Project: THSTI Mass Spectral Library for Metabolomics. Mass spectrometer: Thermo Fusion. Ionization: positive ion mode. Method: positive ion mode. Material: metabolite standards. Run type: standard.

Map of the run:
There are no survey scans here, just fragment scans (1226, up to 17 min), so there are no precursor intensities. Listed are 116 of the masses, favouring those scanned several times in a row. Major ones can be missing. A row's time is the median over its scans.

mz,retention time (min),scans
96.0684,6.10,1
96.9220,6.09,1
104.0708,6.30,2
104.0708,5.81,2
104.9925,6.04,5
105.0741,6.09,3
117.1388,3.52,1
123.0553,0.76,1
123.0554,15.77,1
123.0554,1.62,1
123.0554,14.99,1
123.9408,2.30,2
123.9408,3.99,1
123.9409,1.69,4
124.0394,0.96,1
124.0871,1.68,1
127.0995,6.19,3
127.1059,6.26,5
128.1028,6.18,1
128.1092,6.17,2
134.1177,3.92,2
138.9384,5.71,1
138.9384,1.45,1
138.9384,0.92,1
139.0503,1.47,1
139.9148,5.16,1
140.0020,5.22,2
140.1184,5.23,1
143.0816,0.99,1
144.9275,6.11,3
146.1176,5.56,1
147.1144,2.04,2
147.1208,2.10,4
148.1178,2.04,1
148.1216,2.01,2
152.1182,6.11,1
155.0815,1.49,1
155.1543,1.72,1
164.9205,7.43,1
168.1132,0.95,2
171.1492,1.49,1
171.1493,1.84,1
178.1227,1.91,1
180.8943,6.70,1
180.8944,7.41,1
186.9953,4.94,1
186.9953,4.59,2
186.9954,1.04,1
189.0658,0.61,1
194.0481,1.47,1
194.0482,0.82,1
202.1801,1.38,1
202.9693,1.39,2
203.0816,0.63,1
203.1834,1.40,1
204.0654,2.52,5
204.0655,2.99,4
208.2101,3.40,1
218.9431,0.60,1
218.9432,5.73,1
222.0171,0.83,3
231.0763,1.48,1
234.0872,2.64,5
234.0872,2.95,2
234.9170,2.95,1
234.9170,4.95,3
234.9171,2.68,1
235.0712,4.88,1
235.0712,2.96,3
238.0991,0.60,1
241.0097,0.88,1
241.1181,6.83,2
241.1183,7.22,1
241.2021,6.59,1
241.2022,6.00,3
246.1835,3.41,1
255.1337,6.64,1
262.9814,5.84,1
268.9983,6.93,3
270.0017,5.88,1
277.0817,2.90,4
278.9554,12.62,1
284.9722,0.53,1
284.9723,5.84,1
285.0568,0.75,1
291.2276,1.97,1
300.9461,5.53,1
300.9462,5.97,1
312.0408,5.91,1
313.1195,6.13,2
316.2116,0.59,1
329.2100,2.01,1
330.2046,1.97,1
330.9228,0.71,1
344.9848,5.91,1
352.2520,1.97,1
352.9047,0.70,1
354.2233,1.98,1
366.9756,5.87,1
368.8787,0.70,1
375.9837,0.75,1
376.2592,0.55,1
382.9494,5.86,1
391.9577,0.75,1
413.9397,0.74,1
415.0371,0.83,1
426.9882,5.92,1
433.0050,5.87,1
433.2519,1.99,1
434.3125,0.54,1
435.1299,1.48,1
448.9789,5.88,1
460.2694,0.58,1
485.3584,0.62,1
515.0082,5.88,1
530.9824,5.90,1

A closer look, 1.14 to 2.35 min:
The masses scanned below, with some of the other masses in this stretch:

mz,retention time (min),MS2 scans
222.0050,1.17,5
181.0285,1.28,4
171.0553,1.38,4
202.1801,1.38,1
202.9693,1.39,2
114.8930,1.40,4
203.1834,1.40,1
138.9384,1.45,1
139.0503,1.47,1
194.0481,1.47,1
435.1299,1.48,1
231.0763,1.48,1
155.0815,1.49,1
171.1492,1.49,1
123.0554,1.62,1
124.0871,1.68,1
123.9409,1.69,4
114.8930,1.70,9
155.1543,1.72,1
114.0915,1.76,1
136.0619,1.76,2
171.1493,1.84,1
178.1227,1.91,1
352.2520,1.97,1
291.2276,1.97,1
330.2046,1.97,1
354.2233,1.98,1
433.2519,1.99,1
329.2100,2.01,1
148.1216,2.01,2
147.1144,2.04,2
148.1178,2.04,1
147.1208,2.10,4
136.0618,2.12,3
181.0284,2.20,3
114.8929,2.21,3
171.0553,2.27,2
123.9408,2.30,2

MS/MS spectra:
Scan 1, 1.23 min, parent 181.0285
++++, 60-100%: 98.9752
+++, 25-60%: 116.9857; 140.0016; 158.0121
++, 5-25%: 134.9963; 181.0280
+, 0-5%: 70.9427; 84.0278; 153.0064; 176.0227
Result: Probably not a sample metabolite as such: calcium adduct ion, CaC6H9N2O2+. Confidence 0.89.

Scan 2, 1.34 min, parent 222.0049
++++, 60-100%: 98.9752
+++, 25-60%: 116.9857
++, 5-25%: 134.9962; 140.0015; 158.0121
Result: Probably not a sample metabolite as such: calcium adduct ion, CaC6H9NO4Na+. Confidence 0.94.

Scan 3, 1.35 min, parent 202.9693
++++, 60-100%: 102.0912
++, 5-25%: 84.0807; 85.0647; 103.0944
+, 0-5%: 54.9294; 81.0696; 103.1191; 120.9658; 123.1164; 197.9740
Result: Not annotated.

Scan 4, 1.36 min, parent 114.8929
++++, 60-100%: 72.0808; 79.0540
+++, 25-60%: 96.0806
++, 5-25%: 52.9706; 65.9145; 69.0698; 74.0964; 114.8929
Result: No confident match or formula.

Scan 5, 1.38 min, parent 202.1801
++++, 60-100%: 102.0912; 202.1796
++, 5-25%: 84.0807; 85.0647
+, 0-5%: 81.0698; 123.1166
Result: C11H23NO2, seen as [M+H]+. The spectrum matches 4-Hydroxy-1-(2-hydroxyethyl)-2,2,6,6-tetramethylpiperidine, CC1(C)CC(O)CC(C)(C)N1CCO (MSI level 2).
Annotated peaks:
202.1796 C11H24NO2+ (precursor)
123.1166 C9H15+
102.0912 C5H12NO+
85.0647 C5H9O+
84.0807 C5H10N+ tetrahydropyridinium (piperidine type)
81.0698 C6H9+

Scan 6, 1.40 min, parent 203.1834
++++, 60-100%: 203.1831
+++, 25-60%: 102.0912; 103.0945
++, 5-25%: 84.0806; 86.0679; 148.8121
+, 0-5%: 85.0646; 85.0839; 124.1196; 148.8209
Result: [M+H]+ of C11H23NO2, probably 4-Hydroxy-1-(2-hydroxyethyl)-2,2,6,6-tetramethylpiperidine, CC1(C)CC(O)CC(C)(C)N1CCO. Confidence 0.73. Likely class: Piperidines. The selected precursor is its M+1 isotope peak.

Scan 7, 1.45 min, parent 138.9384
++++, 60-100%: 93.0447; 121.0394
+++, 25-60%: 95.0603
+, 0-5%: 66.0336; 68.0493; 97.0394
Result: No confident match or formula.

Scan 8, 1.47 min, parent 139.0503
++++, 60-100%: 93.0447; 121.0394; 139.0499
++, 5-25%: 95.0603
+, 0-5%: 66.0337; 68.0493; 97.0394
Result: Level 2: Urocanic acid | C6H6N2O2 | [M+H]+ | O=C(O)C=Cc1c[nH]cn1 Regioisomers cannot be ruled out by MS2.
Annotated peaks:
139.0499 C6H7N2O2+ (precursor)
121.0394 C6H5N2O+ loss of H2O
97.0394 C4H5N2O+ loss of C2H2O
95.0603 C5H7N2+ loss of CO2
93.0447 C5H5N2+ loss of CH2O2
68.0493 C4H6N+ loss of C2HNO2
66.0337 C4H4N+ loss of C2H3NO2

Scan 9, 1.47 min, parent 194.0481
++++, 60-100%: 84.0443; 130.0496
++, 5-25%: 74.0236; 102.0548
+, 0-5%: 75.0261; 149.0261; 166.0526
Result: Ion C6H12NO4S+, likely [M+H]+ of C6H11NO4S; structure open. Confidence 0.95. Likely class: Carboxylic acids and derivatives.
Annotated peaks:
149.0261 C5H9O3S+ loss of CH3NO
130.0496 C5H8NO3+ loss of CH4OS
102.0548 C4H8NO2+ loss of C2H4O2S
84.0443 C4H6NO+
74.0236 C2H4NO2+

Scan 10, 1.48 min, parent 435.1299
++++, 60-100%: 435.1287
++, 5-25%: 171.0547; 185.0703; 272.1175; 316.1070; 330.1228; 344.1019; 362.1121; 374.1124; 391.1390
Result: Neutral losses: CO2 to 391.1390.

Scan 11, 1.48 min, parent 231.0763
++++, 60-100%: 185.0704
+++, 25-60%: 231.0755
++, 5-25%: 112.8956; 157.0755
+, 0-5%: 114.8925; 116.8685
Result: Ion C12H11N2O3+, likely [M+H]+ of C12H10N2O3; structure open. Confidence 0.88.
Annotated peaks:
231.0755 C12H11N2O3+ (precursor)
185.0704 C11H9N2O+ loss of CH2O2
157.0755 C10H9N2+ loss of C2H2O3

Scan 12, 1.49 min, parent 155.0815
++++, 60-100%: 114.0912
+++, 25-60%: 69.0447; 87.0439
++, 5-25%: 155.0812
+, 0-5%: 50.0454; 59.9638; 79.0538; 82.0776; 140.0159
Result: Ion C7H11N2O2+, likely [M+H]+ of C7H10N2O2; structure open. Some main peaks are unassigned, so the spectrum may be mixed.

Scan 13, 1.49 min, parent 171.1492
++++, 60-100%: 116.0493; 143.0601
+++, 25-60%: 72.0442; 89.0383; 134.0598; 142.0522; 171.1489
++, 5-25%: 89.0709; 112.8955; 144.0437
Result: Ion formula C9H19N2O+; adduct and structure open. A better scan would help confirm this.

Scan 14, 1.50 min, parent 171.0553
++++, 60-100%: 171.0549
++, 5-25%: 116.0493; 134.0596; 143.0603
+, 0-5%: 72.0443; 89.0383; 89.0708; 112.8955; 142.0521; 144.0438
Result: Ion C10H7N2O+, likely [M+H]+ of C10H6N2O; structure open. Confidence 0.91.
Annotated peaks:
171.0549 C10H7N2O+ (precursor)
144.0438 C9H6NO+ loss of HCN
143.0603 C9H7N2+ loss of CO
142.0521 C9H6N2+•
116.0493 C8H6N+ loss of C2HNO
89.0383 C7H5+ loss of C3H2N2O

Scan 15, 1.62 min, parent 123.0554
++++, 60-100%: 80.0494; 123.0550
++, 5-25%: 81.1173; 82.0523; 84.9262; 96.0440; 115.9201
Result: [M+H]+ of C6H6N2O; best candidate, uncertain: Nicotinamide, NC(=O)c1cccnc1. Confidence 0.61.
Candidates for C6H6N2O [M+H]+, with the chance of each:
0.61 Nicotinamide, NC(=O)c1cccnc1
0.31 Isonicotinamide, NC(=O)c1ccncc1
0.08 not listed
Annotated peaks:
123.0550 C6H7N2O+ (precursor)
96.0440 C5H6NO+ loss of HCN
80.0494 C5H6N+ loss of HNCO

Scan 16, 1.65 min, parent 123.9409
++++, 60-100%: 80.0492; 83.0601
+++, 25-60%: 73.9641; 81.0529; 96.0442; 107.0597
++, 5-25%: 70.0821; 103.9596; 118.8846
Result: Not annotated.

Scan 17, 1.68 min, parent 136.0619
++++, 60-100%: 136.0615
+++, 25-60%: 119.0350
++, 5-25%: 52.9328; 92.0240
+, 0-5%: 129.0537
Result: Ion formula C5H6N5+; adduct and structure open. Confidence 1.00.
Annotated peaks:
136.0615 C5H6N5+ (precursor)
119.0350 C5H3N4+ loss of NH3
92.0240 C4H2N3+ loss of CH4N2

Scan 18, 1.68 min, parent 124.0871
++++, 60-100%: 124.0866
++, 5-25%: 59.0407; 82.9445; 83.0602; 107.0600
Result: Ion formula C6H10N3+; adduct and structure open. Confidence 1.00.
Annotated peaks:
124.0866 C6H10N3+ (precursor)
107.0600 C6H7N2+ loss of NH3
83.0602 C4H7N2+ loss of C2H3N

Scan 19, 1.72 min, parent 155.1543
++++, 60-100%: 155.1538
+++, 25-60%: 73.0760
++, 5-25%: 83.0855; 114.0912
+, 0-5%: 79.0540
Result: Ion formula C9H19N2+; adduct and structure open. Confidence 0.99.
Candidates for C9H18N2 [M+H]+, with the chance of each:
0.14 N'-cyclohexyl-N,N-dimethylmethanimidamide, CN(C)C=NC1CCCCC1
0.11 N'-cyclohexylpropanimidamide, CCC(N)=NC1CCCCC1
0.03 N-cyclohexyl-N-methylethanimidamide, CC(=N)N(C)C1CCCCC1
0.72 not listed
Annotated peaks:
155.1538 C9H19N2+ (precursor)
83.0855 C6H11+ loss of C3H8N2
73.0760 C3H9N2+ loss of C6H10

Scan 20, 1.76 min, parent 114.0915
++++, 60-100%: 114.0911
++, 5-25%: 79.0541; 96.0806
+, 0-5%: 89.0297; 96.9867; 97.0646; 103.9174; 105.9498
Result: Ion formula C6H12NO+; adduct and structure open. Confidence 1.00.
Annotated peaks:
114.0911 C6H12NO+ (precursor)
97.0646 C6H9O+ loss of NH3
96.0806 C6H10N+ loss of H2O
79.0541 C6H7+ loss of H2O + NH3

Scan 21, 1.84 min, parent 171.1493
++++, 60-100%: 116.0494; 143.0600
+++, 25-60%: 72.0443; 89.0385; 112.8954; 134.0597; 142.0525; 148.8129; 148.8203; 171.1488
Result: Small ions: 72.0443 C3H6NO+.

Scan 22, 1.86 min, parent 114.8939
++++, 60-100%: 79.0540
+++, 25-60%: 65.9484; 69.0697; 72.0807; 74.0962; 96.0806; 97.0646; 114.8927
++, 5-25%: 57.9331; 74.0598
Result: Unassigned.

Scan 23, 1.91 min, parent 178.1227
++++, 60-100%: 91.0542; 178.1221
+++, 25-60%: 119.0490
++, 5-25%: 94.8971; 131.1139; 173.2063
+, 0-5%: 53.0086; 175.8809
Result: Ion formula C11H16NO+; adduct and structure open. Confidence 1.00.
Annotated peaks:
178.1221 C11H16NO+ (precursor)
119.0490 C8H7O+ loss of C3H9N
91.0542 C7H7+ loss of C4H9NO

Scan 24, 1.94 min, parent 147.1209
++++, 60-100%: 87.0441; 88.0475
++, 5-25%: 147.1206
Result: Ion formula C7H16NO2+; adduct and structure open. The selected precursor is its M+1 isotope peak.

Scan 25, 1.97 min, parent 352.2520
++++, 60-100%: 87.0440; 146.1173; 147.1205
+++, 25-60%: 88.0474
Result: Ion formula probably C17H38NO4S+. Confidence 0.52.
Annotated peaks:
147.1205 C8H19S+
146.1173 C7H16NO2+
87.0440 C4H7O2+

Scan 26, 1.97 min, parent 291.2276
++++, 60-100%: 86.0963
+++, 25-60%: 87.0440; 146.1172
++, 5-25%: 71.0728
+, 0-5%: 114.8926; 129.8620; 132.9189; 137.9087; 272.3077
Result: Possibly a dimer of the ion at 146.1172. Formula candidates: C14H31N2O4+ 0.63. If C14H31N2O4+: assigned product ions: 146.1172 C7H16NO2+, 87.0440 C4H7O2+, 86.0963 C5H12N+.

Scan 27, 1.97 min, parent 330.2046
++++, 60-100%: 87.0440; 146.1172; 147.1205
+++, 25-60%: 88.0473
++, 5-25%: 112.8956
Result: Small ions: 146.1172 C7H16NO2+, 87.0440 C4H7O2+.

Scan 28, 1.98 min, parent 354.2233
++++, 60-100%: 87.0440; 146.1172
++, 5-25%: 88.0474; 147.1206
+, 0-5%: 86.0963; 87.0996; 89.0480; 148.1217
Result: Small ions: 146.1172 C7H16NO2+, 87.0440 C4H7O2+.

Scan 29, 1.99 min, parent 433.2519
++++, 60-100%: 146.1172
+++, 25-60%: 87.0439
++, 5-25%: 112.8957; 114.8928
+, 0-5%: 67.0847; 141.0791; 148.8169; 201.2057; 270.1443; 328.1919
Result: Formula candidates: C24H37N2O3S+ 0.40. Small ions: 146.1172 C7H16NO2+, 87.0439 C4H7O2+.

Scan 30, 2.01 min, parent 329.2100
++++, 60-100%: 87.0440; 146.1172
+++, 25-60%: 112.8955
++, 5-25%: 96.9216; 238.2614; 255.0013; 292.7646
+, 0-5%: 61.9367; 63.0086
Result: Small ions: 87.0440 C4H7O2+.

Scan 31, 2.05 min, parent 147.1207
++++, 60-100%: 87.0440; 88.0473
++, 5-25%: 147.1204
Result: Ion formula C7H16NO2+; adduct and structure open. The selected precursor is its M+1 isotope peak.

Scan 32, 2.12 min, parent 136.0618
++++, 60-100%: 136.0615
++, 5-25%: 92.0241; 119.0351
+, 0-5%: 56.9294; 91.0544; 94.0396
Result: Ion formula C5H6N5+; adduct and structure open. Confidence 1.00.
Annotated peaks:
136.0615 C5H6N5+ (precursor)
119.0351 C5H3N4+ loss of NH3
94.0396 C4H4N3+ loss of CH2N2
92.0241 C4H2N3+ loss of CH4N2

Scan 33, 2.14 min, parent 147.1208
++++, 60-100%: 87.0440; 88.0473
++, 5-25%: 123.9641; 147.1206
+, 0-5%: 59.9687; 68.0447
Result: Ion formula probably C7H16NO2+. The selected precursor is its M+1 isotope peak.

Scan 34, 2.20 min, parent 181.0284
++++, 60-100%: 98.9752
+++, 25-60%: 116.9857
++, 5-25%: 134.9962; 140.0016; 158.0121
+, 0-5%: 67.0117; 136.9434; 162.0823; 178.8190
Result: Probably not a sample metabolite as such: calcium adduct ion, CaC6H9N2O2+. Confidence 0.89.

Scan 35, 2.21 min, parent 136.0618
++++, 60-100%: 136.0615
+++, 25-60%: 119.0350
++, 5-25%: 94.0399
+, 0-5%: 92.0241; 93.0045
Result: Ion formula C5H6N5+; adduct and structure open. Confidence 1.00. Likely class: Imidazopyrimidines.
Annotated peaks:
136.0615 C5H6N5+ (precursor)
119.0350 C5H3N4+ loss of NH3
94.0399 C4H4N3+ loss of CH2N2
92.0241 C4H2N3+ loss of CH4N2

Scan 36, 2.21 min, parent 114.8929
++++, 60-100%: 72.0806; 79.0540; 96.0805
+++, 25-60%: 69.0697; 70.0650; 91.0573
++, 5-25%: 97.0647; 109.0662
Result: Unassigned.

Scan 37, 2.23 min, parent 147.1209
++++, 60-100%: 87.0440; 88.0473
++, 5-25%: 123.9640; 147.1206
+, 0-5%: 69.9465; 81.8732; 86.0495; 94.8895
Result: Neutral losses: C3H9N to 88.0473.

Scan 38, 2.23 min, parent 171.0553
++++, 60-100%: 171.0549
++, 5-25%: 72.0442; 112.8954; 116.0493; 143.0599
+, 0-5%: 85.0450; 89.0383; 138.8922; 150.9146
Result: Ion formula C10H7N2O+; adduct and structure open. Confidence 1.00.
Annotated peaks:
171.0549 C10H7N2O+ (precursor)
143.0599 C9H7N2+ loss of CO
116.0493 C8H6N+ loss of C2HNO
89.0383 C7H5+ loss of C3H2N2O

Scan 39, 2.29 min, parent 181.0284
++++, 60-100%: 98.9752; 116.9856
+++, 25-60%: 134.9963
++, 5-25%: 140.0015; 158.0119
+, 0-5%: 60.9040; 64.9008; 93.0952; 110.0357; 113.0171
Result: Probably not a sample metabolite as such: calcium adduct ion, CaC6H9N2O2+. Confidence 0.89.

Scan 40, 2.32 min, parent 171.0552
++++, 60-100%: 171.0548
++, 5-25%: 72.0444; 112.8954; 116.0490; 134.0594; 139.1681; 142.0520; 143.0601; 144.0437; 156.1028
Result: Ion C10H7N2O+, likely [M+H]+ of C10H6N2O; structure open. Confidence 0.89.
Annotated peaks:
171.0548 C10H7N2O+ (precursor)
144.0437 C9H6NO+ loss of HCN
143.0601 C9H7N2+ loss of CO
142.0520 C9H6N2+•
116.0490 C8H6N+ loss of C2HNO

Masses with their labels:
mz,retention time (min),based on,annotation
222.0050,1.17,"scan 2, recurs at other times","probably a calcium adduct ion (perhaps background, or a peak's tail)"
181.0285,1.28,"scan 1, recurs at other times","probably a calcium adduct ion (perhaps background, or a peak's tail)"
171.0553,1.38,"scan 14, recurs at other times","probably C10H6N2O [M+H]+ (perhaps background, or a peak's tail)"
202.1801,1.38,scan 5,"putatively 4-Hydroxy-1-(2-hydroxyethyl)-2,2,6,6-tetramethylpiperidine, C11H23NO2 [M+H]+, usually a lab contaminant"
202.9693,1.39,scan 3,unknown
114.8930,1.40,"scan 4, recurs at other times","unknown (perhaps background, or a peak's tail)"
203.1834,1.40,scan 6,perhaps an isotope peak of C11H24NO2+
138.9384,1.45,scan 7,unknown
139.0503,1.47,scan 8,"putatively Urocanic acid, C6H6N2O2 [M+H]+"
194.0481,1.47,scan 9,probably C6H11NO4S [M+H]+
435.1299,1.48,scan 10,unknown
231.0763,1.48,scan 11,probably C12H10N2O3 [M+H]+
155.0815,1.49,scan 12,probably C7H10N2O2 [M+H]+ (the spectrum may be mixed)
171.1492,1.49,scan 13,probably C9H19N2O+
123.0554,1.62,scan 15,"tentatively Nicotinamide, C6H6N2O [M+H]+"
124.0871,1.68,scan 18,C6H10N3+
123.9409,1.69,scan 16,unknown
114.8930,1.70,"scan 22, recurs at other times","unknown (perhaps background, or a peak's tail)"
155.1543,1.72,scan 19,C9H19N2+
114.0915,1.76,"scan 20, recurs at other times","C6H12NO+ (perhaps background, or a peak's tail)"
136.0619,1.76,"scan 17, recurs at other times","C5H6N5+ (perhaps background, or a peak's tail)"
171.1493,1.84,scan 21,unknown
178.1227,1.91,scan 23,C11H16NO+
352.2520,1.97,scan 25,tentatively C17H38NO4S+
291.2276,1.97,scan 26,unknown
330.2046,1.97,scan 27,unknown
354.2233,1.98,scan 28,unknown
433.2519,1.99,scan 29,unknown
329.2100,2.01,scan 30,unknown
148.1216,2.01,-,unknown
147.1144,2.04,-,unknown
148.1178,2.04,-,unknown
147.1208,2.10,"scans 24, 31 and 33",perhaps an isotope peak of C7H16NO2+
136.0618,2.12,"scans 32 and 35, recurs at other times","C5H6N5+ (perhaps background, or a peak's tail)"
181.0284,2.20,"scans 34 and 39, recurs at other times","probably a calcium adduct ion (perhaps background, or a peak's tail)"
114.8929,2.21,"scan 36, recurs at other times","unknown (perhaps background, or a peak's tail)"
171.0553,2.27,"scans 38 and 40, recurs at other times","probably C10H6N2O [M+H]+ (perhaps background, or a peak's tail)"
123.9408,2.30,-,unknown